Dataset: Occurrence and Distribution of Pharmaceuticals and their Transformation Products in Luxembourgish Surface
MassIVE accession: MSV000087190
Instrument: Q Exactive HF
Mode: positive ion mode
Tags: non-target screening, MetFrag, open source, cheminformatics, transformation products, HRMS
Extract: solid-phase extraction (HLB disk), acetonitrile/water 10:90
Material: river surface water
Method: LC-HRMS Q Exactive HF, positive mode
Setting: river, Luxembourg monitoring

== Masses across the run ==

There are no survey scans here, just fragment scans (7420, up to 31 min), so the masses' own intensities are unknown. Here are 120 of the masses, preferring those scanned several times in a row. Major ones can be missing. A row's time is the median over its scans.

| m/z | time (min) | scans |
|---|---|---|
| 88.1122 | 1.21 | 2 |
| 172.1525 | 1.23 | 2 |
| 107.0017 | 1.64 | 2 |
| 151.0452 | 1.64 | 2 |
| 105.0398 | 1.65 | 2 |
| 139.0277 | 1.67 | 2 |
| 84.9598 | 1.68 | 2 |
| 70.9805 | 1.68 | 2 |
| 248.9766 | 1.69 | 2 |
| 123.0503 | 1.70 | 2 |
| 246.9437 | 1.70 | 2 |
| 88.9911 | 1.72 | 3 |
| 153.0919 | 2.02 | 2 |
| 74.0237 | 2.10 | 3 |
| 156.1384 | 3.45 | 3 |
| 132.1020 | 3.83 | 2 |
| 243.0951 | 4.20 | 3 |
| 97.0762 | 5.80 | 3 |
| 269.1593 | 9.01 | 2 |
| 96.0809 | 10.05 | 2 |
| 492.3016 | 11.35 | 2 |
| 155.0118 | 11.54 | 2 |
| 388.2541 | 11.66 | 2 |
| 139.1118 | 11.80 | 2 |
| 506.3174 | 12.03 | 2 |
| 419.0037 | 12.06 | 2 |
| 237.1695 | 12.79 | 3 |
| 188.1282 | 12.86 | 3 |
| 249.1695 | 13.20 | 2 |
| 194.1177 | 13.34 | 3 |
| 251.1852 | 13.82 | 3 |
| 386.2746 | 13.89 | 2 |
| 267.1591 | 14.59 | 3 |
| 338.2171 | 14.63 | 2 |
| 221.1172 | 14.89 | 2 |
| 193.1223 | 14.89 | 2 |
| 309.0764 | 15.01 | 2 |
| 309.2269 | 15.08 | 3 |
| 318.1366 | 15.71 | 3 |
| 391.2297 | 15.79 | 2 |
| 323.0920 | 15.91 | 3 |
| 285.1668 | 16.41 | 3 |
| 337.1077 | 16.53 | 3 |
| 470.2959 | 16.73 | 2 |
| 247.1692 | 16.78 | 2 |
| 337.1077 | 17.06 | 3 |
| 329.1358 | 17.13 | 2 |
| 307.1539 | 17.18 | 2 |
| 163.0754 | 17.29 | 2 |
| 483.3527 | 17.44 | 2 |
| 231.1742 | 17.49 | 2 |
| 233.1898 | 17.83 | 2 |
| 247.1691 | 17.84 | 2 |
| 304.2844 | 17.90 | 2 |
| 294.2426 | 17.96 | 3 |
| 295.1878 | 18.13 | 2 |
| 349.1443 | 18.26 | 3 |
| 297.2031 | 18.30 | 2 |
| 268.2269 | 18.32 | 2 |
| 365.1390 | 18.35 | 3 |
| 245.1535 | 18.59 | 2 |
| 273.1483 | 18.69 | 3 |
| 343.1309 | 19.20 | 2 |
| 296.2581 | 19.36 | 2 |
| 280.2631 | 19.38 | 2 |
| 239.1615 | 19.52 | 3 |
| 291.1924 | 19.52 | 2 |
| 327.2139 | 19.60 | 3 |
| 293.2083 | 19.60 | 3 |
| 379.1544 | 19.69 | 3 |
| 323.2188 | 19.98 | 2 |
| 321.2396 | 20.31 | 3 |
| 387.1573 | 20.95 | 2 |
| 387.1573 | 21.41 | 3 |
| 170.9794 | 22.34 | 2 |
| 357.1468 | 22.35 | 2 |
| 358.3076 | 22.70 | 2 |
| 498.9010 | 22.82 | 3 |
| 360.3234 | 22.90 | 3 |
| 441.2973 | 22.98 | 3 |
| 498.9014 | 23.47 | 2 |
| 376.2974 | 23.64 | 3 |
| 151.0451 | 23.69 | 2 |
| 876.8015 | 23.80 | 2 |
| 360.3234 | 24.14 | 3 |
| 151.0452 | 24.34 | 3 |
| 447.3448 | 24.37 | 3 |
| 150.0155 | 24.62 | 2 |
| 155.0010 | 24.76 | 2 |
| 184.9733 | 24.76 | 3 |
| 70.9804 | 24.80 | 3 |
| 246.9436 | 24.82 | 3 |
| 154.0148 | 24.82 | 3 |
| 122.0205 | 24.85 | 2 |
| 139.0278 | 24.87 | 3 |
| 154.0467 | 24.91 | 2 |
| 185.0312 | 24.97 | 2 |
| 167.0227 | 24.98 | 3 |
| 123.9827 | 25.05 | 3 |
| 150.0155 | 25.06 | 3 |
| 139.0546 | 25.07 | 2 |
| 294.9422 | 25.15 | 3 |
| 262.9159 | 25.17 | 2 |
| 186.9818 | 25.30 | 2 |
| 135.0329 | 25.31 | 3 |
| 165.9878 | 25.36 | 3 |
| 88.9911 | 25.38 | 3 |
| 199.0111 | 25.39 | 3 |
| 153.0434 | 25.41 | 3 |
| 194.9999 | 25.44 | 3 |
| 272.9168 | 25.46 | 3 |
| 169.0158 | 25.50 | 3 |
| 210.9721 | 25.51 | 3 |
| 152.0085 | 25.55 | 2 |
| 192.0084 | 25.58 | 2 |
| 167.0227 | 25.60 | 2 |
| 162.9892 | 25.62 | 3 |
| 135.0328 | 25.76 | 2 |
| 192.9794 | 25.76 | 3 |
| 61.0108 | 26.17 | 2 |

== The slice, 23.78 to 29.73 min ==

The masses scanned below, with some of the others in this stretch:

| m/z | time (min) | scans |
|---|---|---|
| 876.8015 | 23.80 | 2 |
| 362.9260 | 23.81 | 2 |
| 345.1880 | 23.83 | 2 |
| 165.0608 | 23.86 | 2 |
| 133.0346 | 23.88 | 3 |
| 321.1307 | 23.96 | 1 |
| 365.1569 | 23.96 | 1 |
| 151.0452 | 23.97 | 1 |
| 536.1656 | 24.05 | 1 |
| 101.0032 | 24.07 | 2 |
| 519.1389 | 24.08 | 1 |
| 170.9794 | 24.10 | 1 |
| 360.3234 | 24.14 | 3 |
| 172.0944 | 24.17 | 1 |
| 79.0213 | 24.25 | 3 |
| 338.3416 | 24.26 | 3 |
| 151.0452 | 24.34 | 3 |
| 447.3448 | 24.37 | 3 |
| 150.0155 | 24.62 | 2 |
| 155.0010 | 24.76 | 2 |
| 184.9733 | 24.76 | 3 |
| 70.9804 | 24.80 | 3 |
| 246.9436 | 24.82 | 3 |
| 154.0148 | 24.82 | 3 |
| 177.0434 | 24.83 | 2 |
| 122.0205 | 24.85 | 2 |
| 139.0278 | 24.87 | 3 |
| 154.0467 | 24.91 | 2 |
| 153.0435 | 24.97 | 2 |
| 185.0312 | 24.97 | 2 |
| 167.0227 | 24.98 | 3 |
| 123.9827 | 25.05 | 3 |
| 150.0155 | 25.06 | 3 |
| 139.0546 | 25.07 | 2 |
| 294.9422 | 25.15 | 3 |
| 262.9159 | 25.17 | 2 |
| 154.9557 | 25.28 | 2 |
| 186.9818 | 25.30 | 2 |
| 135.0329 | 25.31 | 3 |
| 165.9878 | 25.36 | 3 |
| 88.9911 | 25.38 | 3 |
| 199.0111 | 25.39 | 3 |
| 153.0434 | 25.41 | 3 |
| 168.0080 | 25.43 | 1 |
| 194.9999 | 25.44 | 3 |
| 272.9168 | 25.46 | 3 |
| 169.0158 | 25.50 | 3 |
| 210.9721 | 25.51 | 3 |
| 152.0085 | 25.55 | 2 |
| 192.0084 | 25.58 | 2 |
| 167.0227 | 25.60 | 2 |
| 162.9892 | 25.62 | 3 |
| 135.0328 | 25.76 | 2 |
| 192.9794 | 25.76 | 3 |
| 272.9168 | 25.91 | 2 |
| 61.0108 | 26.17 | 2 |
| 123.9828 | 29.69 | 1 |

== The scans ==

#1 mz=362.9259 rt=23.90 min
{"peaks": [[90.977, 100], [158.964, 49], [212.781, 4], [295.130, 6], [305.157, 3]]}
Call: Reads as salt cluster ion.

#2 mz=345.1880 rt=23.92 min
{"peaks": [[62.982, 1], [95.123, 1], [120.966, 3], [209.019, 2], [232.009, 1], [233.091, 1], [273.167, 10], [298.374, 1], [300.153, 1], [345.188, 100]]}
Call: Ion C15H30NaO7+, likely [M+Na]+ of C15H30O7; structure open. This scan alone may not settle the call.
Possible structures for C15H30O7 [M+Na]+ (probability):
CCCCOCCOCCOCCOCCOCCC(=O)O, p=0.45
CC(O)COC(C)COC(C)COC(C)COCCC(=O)O, p=0.03
other, p=0.52

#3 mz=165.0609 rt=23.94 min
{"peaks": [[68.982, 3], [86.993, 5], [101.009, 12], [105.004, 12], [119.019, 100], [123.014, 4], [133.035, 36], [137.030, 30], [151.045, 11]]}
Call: Likely magnesium adduct ion: MgC4H13O5+.

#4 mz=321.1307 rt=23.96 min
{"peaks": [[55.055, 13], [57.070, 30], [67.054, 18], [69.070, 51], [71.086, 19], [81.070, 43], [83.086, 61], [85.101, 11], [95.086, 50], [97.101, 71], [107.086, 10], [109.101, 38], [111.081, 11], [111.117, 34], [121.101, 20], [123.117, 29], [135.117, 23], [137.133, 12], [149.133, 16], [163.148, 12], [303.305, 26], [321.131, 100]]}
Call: Formula candidates: C21H21OS+, score 0.83. Under C21H21OS+: assigned product ions: 97.101 C7H13+, 83.086 C6H11+, 69.070 C5H9+.

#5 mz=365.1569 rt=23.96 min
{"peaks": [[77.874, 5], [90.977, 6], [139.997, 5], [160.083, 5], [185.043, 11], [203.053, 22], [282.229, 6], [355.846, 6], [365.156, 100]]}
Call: Fragment formulas: 203.053 C6H12NaO6+, 185.043 C6H10NaO5+. Best ion formula, uncertain: C17H26NaO7+.

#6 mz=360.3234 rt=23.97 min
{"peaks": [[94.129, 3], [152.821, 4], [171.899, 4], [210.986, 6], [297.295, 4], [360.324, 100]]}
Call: Ion formula C22H43NNaO+; adduct and structure open. This ion alone may not settle the call.

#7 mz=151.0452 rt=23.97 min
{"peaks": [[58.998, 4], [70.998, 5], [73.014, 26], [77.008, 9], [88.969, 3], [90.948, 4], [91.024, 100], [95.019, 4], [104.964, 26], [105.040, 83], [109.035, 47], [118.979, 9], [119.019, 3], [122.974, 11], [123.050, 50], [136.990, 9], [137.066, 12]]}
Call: Mass differences fit CO to 123.050, C2H2O to 109.035, CH2O2 to 105.040, C2H4O2 to 91.024.

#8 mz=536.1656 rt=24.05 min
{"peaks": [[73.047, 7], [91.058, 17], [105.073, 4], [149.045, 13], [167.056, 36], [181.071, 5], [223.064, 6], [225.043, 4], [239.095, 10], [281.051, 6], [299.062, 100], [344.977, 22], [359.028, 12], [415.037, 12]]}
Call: Reads as siloxane background ion.

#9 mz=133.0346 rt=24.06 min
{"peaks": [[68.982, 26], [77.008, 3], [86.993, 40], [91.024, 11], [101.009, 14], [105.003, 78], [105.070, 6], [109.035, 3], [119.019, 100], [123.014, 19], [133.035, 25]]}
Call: Likely magnesium adduct ion: MgC3H9O4+.

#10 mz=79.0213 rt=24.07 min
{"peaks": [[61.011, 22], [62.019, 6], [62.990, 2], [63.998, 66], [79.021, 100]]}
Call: Mass differences fit H2O to 61.011. [M+H]+ of C2H6OS: Dimethyl sulfoxide, C[S+](C)[O-].
Possible structures for C2H6OS [M+H]+ (probability):
Dimethyl sulfoxide, C[S+](C)[O-], p=0.90
other, p=0.10

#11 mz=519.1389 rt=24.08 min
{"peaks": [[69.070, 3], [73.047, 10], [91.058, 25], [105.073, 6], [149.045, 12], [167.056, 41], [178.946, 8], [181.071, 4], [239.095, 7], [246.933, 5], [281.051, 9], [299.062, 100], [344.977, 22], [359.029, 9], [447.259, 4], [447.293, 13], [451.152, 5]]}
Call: Reads as siloxane background ion.

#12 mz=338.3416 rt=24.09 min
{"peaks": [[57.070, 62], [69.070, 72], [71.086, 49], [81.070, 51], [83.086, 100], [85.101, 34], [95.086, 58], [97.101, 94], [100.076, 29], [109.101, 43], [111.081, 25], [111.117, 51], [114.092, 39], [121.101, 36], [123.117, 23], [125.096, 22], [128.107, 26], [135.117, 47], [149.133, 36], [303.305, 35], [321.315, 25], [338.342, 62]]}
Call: Mass differences fit NH3 to 321.315, H2O + NH3 to 303.305. Assigned ions: 97.101 C7H13+, 83.086 C6H11+, 69.070 C5H9+. Ion C22H44NO+, likely [M+H]+ of C22H43NO; structure open. Class: Fatty Acyls.

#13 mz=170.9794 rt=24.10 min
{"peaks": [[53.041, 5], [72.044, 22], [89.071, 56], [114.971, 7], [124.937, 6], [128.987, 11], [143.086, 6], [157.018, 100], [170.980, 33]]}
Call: No annotation.

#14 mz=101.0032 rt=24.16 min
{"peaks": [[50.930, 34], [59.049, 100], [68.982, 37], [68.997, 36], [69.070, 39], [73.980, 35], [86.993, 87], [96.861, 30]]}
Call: Best ion formula, uncertain: C2H6NaOS+. This ion alone may not settle the call.

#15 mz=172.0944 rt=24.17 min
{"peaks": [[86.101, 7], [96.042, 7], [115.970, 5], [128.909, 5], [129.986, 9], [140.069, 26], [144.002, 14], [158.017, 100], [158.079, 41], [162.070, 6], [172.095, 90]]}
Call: Likely magnesium adduct ion: MgC7H16O3+.

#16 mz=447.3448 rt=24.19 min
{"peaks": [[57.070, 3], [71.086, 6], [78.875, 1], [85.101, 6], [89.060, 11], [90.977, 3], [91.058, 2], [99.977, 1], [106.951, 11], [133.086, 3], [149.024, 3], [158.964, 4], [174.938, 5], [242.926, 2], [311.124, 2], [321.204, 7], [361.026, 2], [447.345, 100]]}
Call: Fragments: 321.204 C17H30NaO4+, 85.101 C6H13+, 71.086 C5H11+. Ion formula C26H48NaO4+; adduct and structure open.

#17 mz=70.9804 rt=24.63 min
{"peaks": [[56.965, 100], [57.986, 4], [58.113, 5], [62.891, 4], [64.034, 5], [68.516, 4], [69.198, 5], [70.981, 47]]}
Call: Reads as inorganic or metal-containing ion.

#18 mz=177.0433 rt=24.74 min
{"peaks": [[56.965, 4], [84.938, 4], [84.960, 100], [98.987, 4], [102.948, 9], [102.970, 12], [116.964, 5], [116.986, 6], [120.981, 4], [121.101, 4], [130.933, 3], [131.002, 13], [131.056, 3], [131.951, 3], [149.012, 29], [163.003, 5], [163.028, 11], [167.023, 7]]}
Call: Likely calcium adduct ion: CaC5H13O4+.

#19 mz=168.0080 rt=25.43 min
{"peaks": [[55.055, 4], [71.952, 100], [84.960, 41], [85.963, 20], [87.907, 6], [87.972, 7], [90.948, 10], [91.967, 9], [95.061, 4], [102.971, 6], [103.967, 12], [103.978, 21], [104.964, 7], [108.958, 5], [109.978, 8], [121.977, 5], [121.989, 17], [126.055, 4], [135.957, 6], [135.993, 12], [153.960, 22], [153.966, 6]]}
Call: Reads as inorganic or metal-containing ion.

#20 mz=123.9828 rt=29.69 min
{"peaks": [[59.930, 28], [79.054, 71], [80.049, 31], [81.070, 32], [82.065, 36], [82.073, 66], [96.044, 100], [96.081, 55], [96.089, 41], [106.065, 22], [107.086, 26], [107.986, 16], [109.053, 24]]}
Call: Unassigned.

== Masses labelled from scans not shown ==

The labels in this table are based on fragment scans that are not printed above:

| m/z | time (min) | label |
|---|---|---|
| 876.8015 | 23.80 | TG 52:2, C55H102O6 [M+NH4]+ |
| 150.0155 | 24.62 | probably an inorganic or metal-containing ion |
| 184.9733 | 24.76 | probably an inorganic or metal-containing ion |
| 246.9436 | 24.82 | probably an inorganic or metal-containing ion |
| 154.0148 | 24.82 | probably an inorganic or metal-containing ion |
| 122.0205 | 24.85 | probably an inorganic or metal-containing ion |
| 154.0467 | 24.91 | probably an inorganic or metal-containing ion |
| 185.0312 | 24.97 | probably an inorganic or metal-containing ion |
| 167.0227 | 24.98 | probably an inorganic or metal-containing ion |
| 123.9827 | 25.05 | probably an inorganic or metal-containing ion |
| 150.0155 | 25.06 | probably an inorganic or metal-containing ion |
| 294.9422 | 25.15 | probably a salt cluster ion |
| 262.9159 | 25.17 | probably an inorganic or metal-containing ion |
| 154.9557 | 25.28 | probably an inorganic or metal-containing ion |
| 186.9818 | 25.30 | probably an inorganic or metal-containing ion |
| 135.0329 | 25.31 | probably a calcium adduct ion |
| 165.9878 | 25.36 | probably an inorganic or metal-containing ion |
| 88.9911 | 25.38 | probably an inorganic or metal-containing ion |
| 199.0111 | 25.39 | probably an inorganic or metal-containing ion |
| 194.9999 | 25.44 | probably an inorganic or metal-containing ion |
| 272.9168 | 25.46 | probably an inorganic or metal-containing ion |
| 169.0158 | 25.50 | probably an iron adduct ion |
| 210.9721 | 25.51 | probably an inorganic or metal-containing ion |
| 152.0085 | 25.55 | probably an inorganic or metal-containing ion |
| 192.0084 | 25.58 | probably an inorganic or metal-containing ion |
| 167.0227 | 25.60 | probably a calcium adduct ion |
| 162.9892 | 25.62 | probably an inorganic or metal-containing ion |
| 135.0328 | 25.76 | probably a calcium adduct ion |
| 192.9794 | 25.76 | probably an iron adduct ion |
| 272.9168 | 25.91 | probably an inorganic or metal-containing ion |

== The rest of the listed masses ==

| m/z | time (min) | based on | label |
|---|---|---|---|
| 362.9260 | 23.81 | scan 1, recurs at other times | probably a salt cluster ion (perhaps background, or a peak's tail) |
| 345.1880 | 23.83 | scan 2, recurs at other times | probably C15H30O7 [M+Na]+ (perhaps background, or a peak's tail) |
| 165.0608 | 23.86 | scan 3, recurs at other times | probably a magnesium adduct ion (perhaps background, or a peak's tail) |
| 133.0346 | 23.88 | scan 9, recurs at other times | probably a magnesium adduct ion (perhaps background, or a peak's tail) |
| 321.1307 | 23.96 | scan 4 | unknown |
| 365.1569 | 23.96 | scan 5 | tentatively C17H26NaO7+ |
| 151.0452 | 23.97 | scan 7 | unknown |
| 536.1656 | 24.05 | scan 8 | probably a siloxane background ion |
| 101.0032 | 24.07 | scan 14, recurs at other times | tentatively C2H6NaOS+ (perhaps background, or a peak's tail) |
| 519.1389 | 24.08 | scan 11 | probably a siloxane background ion |
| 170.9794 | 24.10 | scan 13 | unknown |
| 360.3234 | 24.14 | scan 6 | probably C22H43NNaO+ |
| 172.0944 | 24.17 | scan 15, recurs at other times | probably a magnesium adduct ion (perhaps background, or a peak's tail) |
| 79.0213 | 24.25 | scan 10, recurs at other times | Dimethyl sulfoxide, C2H6OS [M+H]+, usually a lab contaminant (perhaps background, or a peak's tail) |
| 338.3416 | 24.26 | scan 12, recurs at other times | probably C22H43NO [M+H]+ (perhaps background, or a peak's tail) |
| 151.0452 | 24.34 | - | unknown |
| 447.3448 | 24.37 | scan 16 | C26H48NaO4+ |
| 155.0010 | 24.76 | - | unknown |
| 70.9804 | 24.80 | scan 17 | probably an inorganic or metal-containing ion |
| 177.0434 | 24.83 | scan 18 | probably a calcium adduct ion |
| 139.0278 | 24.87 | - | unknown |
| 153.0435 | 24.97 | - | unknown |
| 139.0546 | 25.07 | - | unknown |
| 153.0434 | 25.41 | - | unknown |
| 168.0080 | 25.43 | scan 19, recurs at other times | probably an inorganic or metal-containing ion (perhaps background, or a peak's tail) |
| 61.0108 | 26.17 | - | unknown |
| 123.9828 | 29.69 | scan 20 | unknown |